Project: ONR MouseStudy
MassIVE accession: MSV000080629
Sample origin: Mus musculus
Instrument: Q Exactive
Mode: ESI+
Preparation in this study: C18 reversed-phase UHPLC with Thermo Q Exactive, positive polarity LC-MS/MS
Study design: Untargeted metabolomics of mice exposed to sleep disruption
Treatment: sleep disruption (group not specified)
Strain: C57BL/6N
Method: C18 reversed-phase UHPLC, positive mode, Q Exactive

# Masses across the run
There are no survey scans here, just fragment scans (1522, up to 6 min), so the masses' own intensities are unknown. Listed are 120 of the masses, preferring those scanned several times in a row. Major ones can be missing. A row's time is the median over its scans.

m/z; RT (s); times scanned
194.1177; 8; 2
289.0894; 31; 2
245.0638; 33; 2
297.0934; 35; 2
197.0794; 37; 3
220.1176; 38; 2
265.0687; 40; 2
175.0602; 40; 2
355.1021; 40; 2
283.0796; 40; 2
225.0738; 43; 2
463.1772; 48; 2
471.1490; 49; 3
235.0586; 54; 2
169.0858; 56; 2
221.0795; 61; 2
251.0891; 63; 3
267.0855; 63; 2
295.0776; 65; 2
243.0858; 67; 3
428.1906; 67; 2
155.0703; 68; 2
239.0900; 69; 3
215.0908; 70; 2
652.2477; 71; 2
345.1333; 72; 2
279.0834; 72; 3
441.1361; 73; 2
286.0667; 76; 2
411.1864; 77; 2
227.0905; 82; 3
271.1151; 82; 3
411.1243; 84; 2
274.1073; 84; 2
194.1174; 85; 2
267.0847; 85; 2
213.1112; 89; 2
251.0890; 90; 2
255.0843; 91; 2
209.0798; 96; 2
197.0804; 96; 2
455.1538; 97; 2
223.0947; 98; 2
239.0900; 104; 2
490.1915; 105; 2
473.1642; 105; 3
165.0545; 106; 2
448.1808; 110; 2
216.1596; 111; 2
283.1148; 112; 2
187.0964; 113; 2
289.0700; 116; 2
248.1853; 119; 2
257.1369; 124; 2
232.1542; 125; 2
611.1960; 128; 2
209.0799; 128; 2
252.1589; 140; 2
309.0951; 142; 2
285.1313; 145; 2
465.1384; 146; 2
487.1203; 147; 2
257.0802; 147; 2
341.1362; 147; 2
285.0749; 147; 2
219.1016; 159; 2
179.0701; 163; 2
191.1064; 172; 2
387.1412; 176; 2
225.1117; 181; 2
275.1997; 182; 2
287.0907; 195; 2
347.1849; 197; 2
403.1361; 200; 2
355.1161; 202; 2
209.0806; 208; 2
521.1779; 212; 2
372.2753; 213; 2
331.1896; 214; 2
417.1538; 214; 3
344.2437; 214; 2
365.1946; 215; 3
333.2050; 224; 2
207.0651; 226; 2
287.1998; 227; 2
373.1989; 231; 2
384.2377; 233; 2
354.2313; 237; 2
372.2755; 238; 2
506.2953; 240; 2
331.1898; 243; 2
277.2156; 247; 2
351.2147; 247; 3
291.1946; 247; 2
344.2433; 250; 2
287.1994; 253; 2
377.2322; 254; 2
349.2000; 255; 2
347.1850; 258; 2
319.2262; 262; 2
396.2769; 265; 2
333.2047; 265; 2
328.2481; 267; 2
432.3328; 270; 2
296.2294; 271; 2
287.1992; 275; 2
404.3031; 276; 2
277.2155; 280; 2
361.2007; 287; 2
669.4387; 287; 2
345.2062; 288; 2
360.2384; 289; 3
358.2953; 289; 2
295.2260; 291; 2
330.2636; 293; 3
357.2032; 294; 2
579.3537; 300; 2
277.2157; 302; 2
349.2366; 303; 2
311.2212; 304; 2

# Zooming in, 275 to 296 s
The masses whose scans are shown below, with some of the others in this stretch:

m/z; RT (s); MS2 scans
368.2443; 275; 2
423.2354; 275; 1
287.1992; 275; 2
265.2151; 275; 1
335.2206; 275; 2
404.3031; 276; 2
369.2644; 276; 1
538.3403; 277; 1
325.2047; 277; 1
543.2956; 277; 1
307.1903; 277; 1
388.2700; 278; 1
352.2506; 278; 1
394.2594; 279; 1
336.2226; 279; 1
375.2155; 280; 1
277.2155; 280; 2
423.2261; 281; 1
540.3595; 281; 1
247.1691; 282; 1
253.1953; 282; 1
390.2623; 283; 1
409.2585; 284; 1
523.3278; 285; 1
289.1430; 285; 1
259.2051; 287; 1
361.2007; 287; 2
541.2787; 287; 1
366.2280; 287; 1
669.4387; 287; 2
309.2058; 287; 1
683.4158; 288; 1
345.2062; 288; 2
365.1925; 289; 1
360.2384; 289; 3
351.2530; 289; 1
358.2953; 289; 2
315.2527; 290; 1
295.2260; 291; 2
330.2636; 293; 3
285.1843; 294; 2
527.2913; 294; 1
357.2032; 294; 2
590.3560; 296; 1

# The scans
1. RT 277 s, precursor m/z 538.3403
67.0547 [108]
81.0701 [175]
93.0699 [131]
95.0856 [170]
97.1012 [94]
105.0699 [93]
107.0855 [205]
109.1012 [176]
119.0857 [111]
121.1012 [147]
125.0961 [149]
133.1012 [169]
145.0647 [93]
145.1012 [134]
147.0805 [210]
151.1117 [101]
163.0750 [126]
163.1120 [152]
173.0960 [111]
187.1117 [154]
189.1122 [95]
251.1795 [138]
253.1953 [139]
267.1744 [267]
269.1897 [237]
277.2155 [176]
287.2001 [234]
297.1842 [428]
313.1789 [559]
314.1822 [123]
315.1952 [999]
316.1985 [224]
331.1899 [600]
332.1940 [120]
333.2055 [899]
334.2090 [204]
Fragments with one fitting formula: 163.1120 C11H15O+, 145.1012 C11H13+, 133.1012 C10H13+, 121.1012 C9H13+, 119.0857 C9H11+, 109.1012 C8H13+, 107.0855 C8H11+, 105.0699 C8H9+, 97.1012 C7H13+, 95.0856 C7H11+, 93.0699 C7H9+, 81.0701 C6H9+, 67.0547 C5H7+.

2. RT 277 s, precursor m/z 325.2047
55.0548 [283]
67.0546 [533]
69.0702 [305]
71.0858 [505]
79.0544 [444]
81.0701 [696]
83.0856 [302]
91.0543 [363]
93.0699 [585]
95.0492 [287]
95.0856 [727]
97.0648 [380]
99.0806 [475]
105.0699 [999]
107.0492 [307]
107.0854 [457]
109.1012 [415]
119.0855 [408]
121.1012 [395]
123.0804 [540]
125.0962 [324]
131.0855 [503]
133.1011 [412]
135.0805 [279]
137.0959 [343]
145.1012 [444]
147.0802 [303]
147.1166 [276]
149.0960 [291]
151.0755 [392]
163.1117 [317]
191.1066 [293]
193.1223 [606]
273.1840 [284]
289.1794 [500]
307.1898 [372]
Fragments with one fitting formula: 147.1166 C11H15+, 145.1012 C11H13+, 133.1011 C10H13+, 131.0855 C10H11+, 121.1012 C9H13+, 119.0855 C9H11+, 109.1012 C8H13+, 107.0854 C8H11+, 105.0699 C8H9+, 95.0856 C7H11+, 93.0699 C7H9+, 91.0543 C7H7+, 83.0856 C6H11+, 81.0701 C6H9+, 79.0544 C6H7+, 71.0858 C5H11+, 69.0702 C5H9+, 67.0546 C5H7+, 55.0548 C4H7+. Possible markers: 91.0543 (benzyl or tropylium). Candidate ion formulas, none certain: C15H33O5S+, score 0.47.

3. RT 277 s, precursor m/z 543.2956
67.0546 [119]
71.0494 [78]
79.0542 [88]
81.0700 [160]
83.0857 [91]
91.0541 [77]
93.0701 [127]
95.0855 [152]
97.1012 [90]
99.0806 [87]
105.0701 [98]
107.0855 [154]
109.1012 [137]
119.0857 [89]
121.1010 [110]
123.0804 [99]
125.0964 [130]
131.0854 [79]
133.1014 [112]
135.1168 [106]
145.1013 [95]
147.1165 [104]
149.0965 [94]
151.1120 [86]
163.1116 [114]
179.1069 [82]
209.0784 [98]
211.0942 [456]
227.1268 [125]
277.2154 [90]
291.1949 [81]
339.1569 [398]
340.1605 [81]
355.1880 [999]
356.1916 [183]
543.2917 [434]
Fragments with one fitting formula: 151.1120 C10H15O+, 149.0965 C10H13O+, 147.1165 C11H15+, 145.1013 C11H13+, 135.1168 C10H15+, 133.1014 C10H13+, 131.0854 C10H11+, 125.0964 C8H13O+, 121.1010 C9H13+, 119.0857 C9H11+, 109.1012 C8H13+, 107.0855 C8H11+, 105.0701 C8H9+, 99.0806 C6H11O+, 97.1012 C7H13+, 95.0855 C7H11+, 93.0701 C7H9+, 91.0541 C7H7+, 83.0857 C6H11+, 81.0700 C6H9+, 79.0542 C6H7+, 71.0494 C4H7O+, 67.0546 C5H7+.

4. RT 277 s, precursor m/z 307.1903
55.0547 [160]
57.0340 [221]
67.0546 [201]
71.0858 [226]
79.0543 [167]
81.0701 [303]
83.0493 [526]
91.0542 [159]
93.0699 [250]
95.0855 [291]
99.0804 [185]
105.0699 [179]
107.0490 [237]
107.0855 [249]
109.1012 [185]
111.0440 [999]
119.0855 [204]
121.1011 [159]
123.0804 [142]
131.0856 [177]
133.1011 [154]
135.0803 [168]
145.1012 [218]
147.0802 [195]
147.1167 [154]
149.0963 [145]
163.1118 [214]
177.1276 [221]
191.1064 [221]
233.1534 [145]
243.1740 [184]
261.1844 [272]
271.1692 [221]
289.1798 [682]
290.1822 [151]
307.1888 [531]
Composition C18H27O4+; not identified further. Confidence 0.99.
Peaks:
  m/z 55.0547 C4H7+
  m/z 57.0340 C3H5O+
  m/z 67.0546 C5H7+
  m/z 71.0858 C5H11+
  m/z 79.0543 C6H7+
  m/z 81.0701 C6H9+
  m/z 83.0493 C5H7O+
  m/z 91.0542 C7H7+
  m/z 93.0699 C7H9+
  m/z 95.0855 C7H11+
  m/z 99.0804 C6H11O+
  m/z 105.0699 C8H9+
  m/z 107.0490 C7H7O+
  m/z 107.0855 C8H11+
  m/z 109.1012 C8H13+
  m/z 111.0440 C6H7O2+
  m/z 119.0855 C9H11+
  m/z 121.1011 C9H13+
  m/z 123.0804 C8H11O+
  m/z 131.0856 C10H11+
  m/z 133.1011 C10H13+
  m/z 135.0803 C9H11O+
  m/z 145.1012 C11H13+
  m/z 147.0802 C10H11O+
  m/z 147.1167 C11H15+
  m/z 149.0963 C10H13O+
  m/z 163.1118 C11H15O+
  m/z 177.1276 C12H17O+
  m/z 191.1064 C12H15O2+
  m/z 233.1534 C15H21O2+
  m/z 243.1740 C17H23O+
  m/z 261.1844 C17H25O2+
  m/z 271.1692 C18H23O2+
  m/z 289.1798 C18H25O3+
  m/z 307.1888 C18H27O4+ precursor

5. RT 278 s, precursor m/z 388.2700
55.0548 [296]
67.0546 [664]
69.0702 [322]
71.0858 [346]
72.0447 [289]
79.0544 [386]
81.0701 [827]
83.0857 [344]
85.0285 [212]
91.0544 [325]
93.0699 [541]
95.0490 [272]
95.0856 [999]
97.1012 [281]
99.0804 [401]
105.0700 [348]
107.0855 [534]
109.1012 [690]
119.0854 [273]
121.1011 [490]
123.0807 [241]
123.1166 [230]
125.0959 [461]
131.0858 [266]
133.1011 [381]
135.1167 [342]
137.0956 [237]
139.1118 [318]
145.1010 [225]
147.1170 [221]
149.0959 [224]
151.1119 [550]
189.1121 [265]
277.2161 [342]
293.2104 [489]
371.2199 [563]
Fragments with one fitting formula: 151.1119 C10H15O+, 147.1170 C11H15+, 145.1010 C11H13+, 135.1167 C10H15+, 133.1011 C10H13+, 131.0858 C10H11+, 123.1166 C9H15+, 123.0807 C8H11O+, 121.1011 C9H13+, 119.0854 C9H11+, 109.1012 C8H13+, 107.0855 C8H11+, 105.0700 C8H9+, 97.1012 C7H13+, 95.0856 C7H11+, 93.0699 C7H9+, 91.0544 C7H7+, 85.0285 C4H5O2+, 83.0857 C6H11+, 81.0701 C6H9+, 79.0544 C6H7+, 72.0447 C3H6NO+, 71.0858 C5H11+, 69.0702 C5H9+, 67.0546 C5H7+, 55.0548 C4H7+. Possible markers: 91.0544 (benzyl or tropylium). Candidate ion formulas, none certain: C20H38NO6+, score 0.42.

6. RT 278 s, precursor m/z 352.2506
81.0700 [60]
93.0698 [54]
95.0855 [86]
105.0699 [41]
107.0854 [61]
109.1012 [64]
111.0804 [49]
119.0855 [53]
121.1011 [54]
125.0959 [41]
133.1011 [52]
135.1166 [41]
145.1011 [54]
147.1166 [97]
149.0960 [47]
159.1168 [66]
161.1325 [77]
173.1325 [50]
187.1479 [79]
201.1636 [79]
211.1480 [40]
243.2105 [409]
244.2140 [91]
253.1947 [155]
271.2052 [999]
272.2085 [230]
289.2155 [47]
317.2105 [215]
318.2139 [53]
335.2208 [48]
Ion C20H34NO4+, likely [M+NH4]+ of C20H30O4; structure open. Confidence 0.96.
Possible structures for C20H30O4 [M+NH4]+ (probability):
  CC12CCC3(C1)C(=O)CC1C(C)(C(=O)O)CCCC1(C)C3C(O)C2: 6%
  CC12CCOC1C1C(=O)CC3C(C)(C(=O)O)CCCC3(C)C1CC2: 5%
  something else: 89%
Peaks:
  m/z 81.0700 C6H9+
  m/z 93.0698 C7H9+
  m/z 95.0855 C7H11+
  m/z 105.0699 C8H9+
  m/z 107.0854 C8H11+
  m/z 109.1012 C8H13+
  m/z 111.0804 C7H11O+
  m/z 119.0855 C9H11+
  m/z 121.1011 C9H13+
  m/z 125.0959 C8H13O+
  m/z 133.1011 C10H13+
  m/z 135.1166 C10H15+
  m/z 145.1011 C11H13+
  m/z 147.1166 C11H15+
  m/z 149.0960 C10H13O+
  m/z 159.1168 C12H15+
  m/z 161.1325 C12H17+
  m/z 173.1325 C13H17+
  m/z 187.1479 C14H19+
  m/z 201.1636 C15H21+
  m/z 243.2105 C18H27+
  m/z 253.1947 C19H25+
  m/z 271.2052 C19H27O+
  m/z 289.2155 C19H29O2+
  m/z 317.2105 C20H29O3+
  m/z 335.2208 C20H31O4+

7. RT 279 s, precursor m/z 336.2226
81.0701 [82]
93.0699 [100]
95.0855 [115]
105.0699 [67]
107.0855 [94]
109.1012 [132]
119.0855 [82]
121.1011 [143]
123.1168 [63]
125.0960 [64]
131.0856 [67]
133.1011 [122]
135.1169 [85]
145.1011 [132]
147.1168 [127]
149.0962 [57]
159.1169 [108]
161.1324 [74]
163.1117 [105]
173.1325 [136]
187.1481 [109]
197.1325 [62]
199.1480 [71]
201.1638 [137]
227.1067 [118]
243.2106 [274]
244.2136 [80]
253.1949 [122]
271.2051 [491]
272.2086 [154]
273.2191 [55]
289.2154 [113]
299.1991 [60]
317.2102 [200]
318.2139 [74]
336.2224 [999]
Fragments with one fitting formula: 135.1169 C10H15+, 133.1011 C10H13+, 131.0856 C10H11+, 123.1168 C9H15+, 121.1011 C9H13+, 119.0855 C9H11+, 109.1012 C8H13+, 107.0855 C8H11+, 105.0699 C8H9+, 95.0855 C7H11+, 93.0699 C7H9+, 81.0701 C6H9+.

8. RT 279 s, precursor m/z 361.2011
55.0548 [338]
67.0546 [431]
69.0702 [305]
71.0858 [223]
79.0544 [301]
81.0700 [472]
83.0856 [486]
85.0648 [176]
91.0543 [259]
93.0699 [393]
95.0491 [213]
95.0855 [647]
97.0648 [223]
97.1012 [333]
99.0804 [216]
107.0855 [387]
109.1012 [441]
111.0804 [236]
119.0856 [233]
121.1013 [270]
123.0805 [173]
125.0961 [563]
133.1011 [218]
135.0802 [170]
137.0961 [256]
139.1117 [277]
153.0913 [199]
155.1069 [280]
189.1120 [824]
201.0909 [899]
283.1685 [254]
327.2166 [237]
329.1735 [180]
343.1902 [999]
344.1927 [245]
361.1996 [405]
Ion formula probably C21H29O5+. This scan alone may not settle the call. Confidence 0.90.
Peaks:
  m/z 55.0548 C4H7+
  m/z 67.0546 C5H7+
  m/z 69.0702 C5H9+
  m/z 71.0858 C5H11+
  m/z 79.0544 C6H7+
  m/z 81.0700 C6H9+
  m/z 83.0856 C6H11+
  m/z 85.0648 C5H9O+
  m/z 91.0543 C7H7+
  m/z 93.0699 C7H9+
  m/z 95.0491 C6H7O+
  m/z 95.0855 C7H11+
  m/z 97.0648 C6H9O+
  m/z 97.1012 C7H13+
  m/z 99.0804 C6H11O+
  m/z 107.0855 C8H11+
  m/z 109.1012 C8H13+
  m/z 111.0804 C7H11O+
  m/z 119.0856 C9H11+
  m/z 121.1013 C9H13+
  m/z 123.0805 C8H11O+
  m/z 125.0961 C8H13O+
  m/z 133.1011 C10H13+
  m/z 135.0802 C9H11O+
  m/z 137.0961 C9H13O+
  m/z 139.1117 C9H15O+
  m/z 153.0913 C9H13O2+
  m/z 155.1069 C9H15O2+
  m/z 189.1120 C9H17O4+
  m/z 201.0909 C13H13O2+
  m/z 283.1685 C19H23O2+
  m/z 329.1735 C20H25O4+
  m/z 343.1902 C21H27O4+
  m/z 361.1996 C21H29O5+ precursor

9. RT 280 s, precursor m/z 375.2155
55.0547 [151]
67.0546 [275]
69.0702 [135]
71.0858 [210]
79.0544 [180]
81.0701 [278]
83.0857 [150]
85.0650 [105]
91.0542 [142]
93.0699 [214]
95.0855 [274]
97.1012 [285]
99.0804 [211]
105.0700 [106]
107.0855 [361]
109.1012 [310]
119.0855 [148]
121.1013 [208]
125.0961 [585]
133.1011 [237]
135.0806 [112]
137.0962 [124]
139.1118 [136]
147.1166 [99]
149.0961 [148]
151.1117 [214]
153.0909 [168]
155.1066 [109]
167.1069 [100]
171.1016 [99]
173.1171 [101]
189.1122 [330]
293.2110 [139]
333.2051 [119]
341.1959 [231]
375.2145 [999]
Ion formula probably C22H31O5+. Confidence 0.63.
Peaks:
  m/z 55.0547 C4H7+
  m/z 67.0546 C5H7+
  m/z 69.0702 C5H9+
  m/z 71.0858 C5H11+
  m/z 79.0544 C6H7+
  m/z 81.0701 C6H9+
  m/z 83.0857 C6H11+
  m/z 85.0650 C5H9O+
  m/z 91.0542 C7H7+
  m/z 93.0699 C7H9+
  m/z 95.0855 C7H11+
  m/z 97.1012 C7H13+
  m/z 99.0804 C6H11O+
  m/z 105.0700 C8H9+
  m/z 107.0855 C8H11+
  m/z 109.1012 C8H13+
  m/z 119.0855 C9H11+
  m/z 121.1013 C9H13+
  m/z 125.0961 C8H13O+
  m/z 133.1011 C10H13+
  m/z 135.0806 C9H11O+
  m/z 137.0962 C9H13O+
  m/z 139.1118 C9H15O+
  m/z 147.1166 C11H15+
  m/z 149.0961 C10H13O+
  m/z 151.1117 C10H15O+
  m/z 153.0909 C9H13O2+
  m/z 155.1066 C9H15O2+
  m/z 167.1069 C10H15O2+
  m/z 171.1016 C9H15O3+
  m/z 173.1171 C9H17O3+
  m/z 189.1122 C9H17O4+
  m/z 293.2110 C18H29O3+
  m/z 333.2051 C20H29O4+
  m/z 375.2145 C22H31O5+ precursor

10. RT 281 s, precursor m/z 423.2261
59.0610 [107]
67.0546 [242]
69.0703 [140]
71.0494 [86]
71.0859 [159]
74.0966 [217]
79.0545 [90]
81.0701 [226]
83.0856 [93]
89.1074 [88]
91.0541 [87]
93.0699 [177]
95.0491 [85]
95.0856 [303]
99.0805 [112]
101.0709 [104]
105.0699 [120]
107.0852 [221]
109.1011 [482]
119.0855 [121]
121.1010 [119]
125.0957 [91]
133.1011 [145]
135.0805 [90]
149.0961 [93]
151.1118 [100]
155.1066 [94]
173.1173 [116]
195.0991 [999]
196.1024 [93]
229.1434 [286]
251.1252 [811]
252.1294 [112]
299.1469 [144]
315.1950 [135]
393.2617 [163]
Fragments with one fitting formula: 133.1011 C10H13+, 121.1010 C9H13+, 119.0855 C9H11+, 109.1011 C8H13+, 107.0852 C8H11+, 105.0699 C8H9+, 101.0709 C4H9N2O+, 95.0856 C7H11+, 93.0699 C7H9+, 91.0541 C7H7+, 89.1074 C4H13N2+, 83.0856 C6H11+, 81.0701 C6H9+, 79.0545 C6H7+, 74.0966 C4H12N+, 71.0859 C5H11+, 71.0494 C4H7O+, 69.0703 C5H9+, 67.0546 C5H7+, 59.0610 C2H7N2+.

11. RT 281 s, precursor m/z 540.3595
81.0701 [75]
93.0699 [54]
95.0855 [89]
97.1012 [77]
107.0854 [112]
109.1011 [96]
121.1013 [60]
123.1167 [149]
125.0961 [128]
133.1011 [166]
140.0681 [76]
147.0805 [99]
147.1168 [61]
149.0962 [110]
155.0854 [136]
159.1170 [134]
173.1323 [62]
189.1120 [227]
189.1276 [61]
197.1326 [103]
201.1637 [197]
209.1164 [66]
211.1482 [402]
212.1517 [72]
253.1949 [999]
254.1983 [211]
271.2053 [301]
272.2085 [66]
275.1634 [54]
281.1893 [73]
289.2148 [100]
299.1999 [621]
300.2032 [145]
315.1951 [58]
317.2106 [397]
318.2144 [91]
Fragments with one fitting formula: 173.1323 C13H17+, 159.1170 C12H15+, 155.0854 C12H11+, 147.1168 C11H15+, 133.1011 C10H13+, 123.1167 C9H15+, 121.1013 C9H13+, 109.1011 C8H13+, 107.0854 C8H11+, 97.1012 C7H13+, 95.0855 C7H11+, 93.0699 C7H9+, 81.0701 C6H9+.

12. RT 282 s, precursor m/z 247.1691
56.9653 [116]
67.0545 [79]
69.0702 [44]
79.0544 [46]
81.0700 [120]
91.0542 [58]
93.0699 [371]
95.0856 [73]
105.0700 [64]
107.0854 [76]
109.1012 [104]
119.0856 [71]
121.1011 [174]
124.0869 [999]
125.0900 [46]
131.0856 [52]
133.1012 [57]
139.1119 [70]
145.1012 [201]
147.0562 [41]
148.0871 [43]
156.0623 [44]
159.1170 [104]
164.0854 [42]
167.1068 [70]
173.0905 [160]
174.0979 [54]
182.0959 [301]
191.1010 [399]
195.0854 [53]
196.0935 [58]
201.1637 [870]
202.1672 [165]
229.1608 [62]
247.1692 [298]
Composition C16H23O2+; not identified further.

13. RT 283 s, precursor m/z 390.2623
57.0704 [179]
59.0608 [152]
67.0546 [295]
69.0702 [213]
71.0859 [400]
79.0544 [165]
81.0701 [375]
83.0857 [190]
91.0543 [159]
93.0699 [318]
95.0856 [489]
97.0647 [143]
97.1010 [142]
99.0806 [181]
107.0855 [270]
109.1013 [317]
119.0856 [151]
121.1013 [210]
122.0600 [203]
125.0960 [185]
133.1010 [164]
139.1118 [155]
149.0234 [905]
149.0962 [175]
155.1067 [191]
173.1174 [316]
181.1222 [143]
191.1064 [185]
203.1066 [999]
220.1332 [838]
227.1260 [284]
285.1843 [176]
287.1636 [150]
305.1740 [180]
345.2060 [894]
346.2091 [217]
Composition C23H36NO4+; not identified further. Confidence 0.99.
Peaks:
  m/z 57.0704 C4H9+
  m/z 67.0546 C5H7+
  m/z 69.0702 C5H9+
  m/z 71.0859 C5H11+
  m/z 79.0544 C6H7+
  m/z 81.0701 C6H9+
  m/z 83.0857 C6H11+
  m/z 91.0543 C7H7+
  m/z 93.0699 C7H9+
  m/z 95.0856 C7H11+
  m/z 97.0647 C6H9O+
  m/z 97.1010 C7H13+
  m/z 99.0806 C6H11O+
  m/z 107.0855 C8H11+
  m/z 109.1013 C8H13+
  m/z 119.0856 C9H11+
  m/z 121.1013 C9H13+
  m/z 125.0960 C8H13O+
  m/z 133.1010 C10H13+
  m/z 139.1118 C9H15O+
  m/z 149.0234 C8H5O3+
  m/z 149.0962 C10H13O+
  m/z 155.1067 C9H15O2+
  m/z 173.1174 C9H17O3+
  m/z 181.1222 C11H17O2+
  m/z 191.1064 C12H15O2+
  m/z 203.1066 C13H15O2+
  m/z 220.1332 C13H18NO2+
  m/z 285.1843 C19H25O2+
  m/z 287.1636 C18H23O3+
  m/z 305.1740 C18H25O4+
  m/z 345.2060 C21H29O4+

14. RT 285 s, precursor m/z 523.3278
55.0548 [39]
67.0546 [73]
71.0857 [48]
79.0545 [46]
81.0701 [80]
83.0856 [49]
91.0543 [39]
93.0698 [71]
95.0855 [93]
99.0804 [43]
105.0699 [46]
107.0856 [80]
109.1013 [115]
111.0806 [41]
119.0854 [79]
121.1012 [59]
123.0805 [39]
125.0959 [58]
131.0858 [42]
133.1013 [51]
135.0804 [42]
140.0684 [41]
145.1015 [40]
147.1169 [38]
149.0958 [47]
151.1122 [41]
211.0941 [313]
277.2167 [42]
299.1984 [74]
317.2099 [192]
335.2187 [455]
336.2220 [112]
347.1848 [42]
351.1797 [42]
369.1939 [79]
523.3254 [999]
Ion formula probably C29H47O8+. Another ion of the same compound would help confirm this. Confidence 0.73.
Peaks:
  m/z 55.0548 C4H7+
  m/z 67.0546 C5H7+
  m/z 71.0857 C5H11+
  m/z 79.0545 C6H7+
  m/z 81.0701 C6H9+
  m/z 83.0856 C6H11+
  m/z 91.0543 C7H7+
  m/z 93.0698 C7H9+
  m/z 95.0855 C7H11+
  m/z 99.0804 C6H11O+
  m/z 105.0699 C8H9+
  m/z 107.0856 C8H11+
  m/z 109.1013 C8H13+
  m/z 111.0806 C7H11O+
  m/z 119.0854 C9H11+
  m/z 121.1012 C9H13+
  m/z 123.0805 C8H11O+
  m/z 125.0959 C8H13O+
  m/z 131.0858 C10H11+
  m/z 133.1013 C10H13+
  m/z 135.0804 C9H11O+
  m/z 145.1015 C11H13+
  m/z 147.1169 C11H15+
  m/z 149.0958 C10H13O+
  m/z 151.1122 C10H15O+
  m/z 277.2167 C18H29O2+
  m/z 317.2099 C20H29O3+
  m/z 347.1848 C20H27O5+
  m/z 351.1797 C19H27O6+
  m/z 523.3254 C29H47O8+ precursor

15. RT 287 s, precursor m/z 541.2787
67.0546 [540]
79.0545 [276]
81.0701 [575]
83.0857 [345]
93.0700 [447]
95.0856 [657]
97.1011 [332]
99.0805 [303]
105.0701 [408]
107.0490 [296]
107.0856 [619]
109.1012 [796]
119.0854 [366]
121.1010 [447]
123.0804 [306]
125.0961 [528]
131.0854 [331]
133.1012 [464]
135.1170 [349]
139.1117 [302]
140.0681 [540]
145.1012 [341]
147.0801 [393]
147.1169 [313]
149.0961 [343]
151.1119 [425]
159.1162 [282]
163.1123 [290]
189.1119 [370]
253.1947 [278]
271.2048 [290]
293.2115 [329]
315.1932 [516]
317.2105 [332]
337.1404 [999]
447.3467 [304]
Fragments with one fitting formula: 163.1123 C11H15O+, 159.1162 C12H15+, 147.1169 C11H15+, 145.1012 C11H13+, 135.1170 C10H15+, 133.1012 C10H13+, 131.0854 C10H11+, 121.1010 C9H13+, 119.0854 C9H11+, 109.1012 C8H13+, 107.0856 C8H11+, 105.0701 C8H9+, 97.1011 C7H13+, 95.0856 C7H11+, 93.0700 C7H9+, 83.0857 C6H11+, 81.0701 C6H9+, 79.0545 C6H7+, 67.0546 C5H7+. Candidate ion formulas, none certain: C24H46O11P+, score 0.15.

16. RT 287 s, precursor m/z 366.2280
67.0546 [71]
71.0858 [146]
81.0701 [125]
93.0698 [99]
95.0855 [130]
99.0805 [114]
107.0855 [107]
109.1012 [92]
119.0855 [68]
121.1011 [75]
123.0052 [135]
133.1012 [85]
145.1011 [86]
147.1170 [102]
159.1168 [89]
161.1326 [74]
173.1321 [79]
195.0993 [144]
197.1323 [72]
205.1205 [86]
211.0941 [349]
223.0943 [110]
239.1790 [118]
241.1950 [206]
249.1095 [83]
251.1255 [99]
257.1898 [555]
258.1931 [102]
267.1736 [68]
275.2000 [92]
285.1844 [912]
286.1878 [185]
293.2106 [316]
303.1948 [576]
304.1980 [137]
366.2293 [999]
Ion formula probably C20H32NO5+. Confidence 0.63.
Peaks:
  m/z 67.0546 C5H7+
  m/z 71.0858 C5H11+
  m/z 81.0701 C6H9+
  m/z 93.0698 C7H9+
  m/z 95.0855 C7H11+
  m/z 99.0805 C6H11O+
  m/z 107.0855 C8H11+
  m/z 109.1012 C8H13+
  m/z 119.0855 C9H11+
  m/z 121.1011 C9H13+
  m/z 133.1012 C10H13+
  m/z 145.1011 C11H13+
  m/z 147.1170 C11H15+
  m/z 159.1168 C12H15+
  m/z 161.1326 C12H17+
  m/z 173.1321 C13H17+
  m/z 197.1323 C15H17+
  m/z 239.1790 C18H23+
  m/z 241.1950 C18H25+
  m/z 257.1898 C18H25O+
  m/z 267.1736 C19H23O+
  m/z 275.2000 C18H27O2+
  m/z 285.1844 C19H25O2+
  m/z 293.2106 C18H29O3+
  m/z 303.1948 C19H27O3+
  m/z 366.2293 C20H32NO5+ precursor

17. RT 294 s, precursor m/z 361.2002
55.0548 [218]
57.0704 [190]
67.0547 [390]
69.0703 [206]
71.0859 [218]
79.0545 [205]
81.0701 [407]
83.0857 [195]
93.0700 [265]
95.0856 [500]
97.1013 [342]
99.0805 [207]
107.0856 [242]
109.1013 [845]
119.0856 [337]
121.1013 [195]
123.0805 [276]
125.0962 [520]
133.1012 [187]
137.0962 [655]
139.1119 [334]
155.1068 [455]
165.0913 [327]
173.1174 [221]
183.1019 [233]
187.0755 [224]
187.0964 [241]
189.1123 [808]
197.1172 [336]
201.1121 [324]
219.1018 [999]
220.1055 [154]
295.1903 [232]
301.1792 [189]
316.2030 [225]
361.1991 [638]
Losses from the precursor: C2H4O2 to 301.1792. Candidate ion formulas, none certain: C21H29O5+, score 0.82. Assuming C21H29O5+: assigned product ions: 301.1792 C19H25O3+, 295.1903 C17H27O4+, 219.1018 C13H15O3+, 201.1121 C10H17O4+, 197.1172 C11H17O3+, 189.1123 C9H17O4+, 187.0964 C9H15O4+, 187.0755 C12H11O2+, 183.1019 C10H15O3+, 173.1174 C9H17O3+, 165.0913 C10H13O2+, 155.1068 C9H15O2+, 139.1119 C9H15O+, 137.0962 C9H13O+, 133.1012 C10H13+, 125.0962 C8H13O+, 123.0805 C8H11O+, 121.1013 C9H13+, 119.0856 C9H11+, 109.1013 C8H13+, 107.0856 C8H11+, 99.0805 C6H11O+, 97.1013 C7H13+, 95.0856 C7H11+, 93.0700 C7H9+, 83.0857 C6H11+, 81.0701 C6H9+, 79.0545 C6H7+, 71.0859 C5H11+, 69.0703 C5H9+, 67.0547 C5H7+, 57.0704 C4H9+, 55.0548 C4H7+.

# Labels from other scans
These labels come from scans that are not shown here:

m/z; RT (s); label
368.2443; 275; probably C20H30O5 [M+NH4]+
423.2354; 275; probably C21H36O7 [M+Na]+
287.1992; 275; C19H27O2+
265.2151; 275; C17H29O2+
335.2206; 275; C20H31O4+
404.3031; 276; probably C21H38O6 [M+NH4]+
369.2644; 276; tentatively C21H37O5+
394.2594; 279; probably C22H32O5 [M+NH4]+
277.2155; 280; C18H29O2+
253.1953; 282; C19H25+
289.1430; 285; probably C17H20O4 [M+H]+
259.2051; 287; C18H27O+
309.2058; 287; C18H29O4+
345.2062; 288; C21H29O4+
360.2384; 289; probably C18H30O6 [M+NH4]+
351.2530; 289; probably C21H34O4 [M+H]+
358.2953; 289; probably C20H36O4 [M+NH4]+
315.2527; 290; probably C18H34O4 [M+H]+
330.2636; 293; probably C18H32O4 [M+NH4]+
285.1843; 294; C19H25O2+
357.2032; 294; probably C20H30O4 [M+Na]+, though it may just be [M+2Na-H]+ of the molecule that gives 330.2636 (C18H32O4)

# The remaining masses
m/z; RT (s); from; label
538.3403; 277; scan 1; no label
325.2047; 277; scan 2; no label
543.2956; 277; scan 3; no label
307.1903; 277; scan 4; C18H27O4+
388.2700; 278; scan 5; no label
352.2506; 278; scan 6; probably C20H30O4 [M+NH4]+
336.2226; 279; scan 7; no label
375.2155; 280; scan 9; tentatively C22H31O5+
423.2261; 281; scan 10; no label
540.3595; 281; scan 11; no label
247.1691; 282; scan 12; probably C16H23O2+
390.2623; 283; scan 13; C23H36NO4+
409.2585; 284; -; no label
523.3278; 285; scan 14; tentatively C29H47O8+
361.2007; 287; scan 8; tentatively C21H29O5+
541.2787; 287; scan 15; no label
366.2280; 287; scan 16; tentatively C20H32NO5+
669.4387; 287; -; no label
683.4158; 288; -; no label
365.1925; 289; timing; probably [M+Na]+ of the molecule that gives 360.2384 (C18H30O6)
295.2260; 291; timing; probably [M+H-H2O]+ of the molecule that gives 330.2636 (C18H32O4)
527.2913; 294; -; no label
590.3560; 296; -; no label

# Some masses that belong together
- At 289 s, 2 masses probably come from one molecule, C18H30O6: 360.2384 [M+NH4]+ and 365.1925 [M+Na]+.
- At 293 s, 2 masses probably come from one molecule, C18H32O4: 330.2636 [M+NH4]+ and 295.2260 [M+H-H2O]+.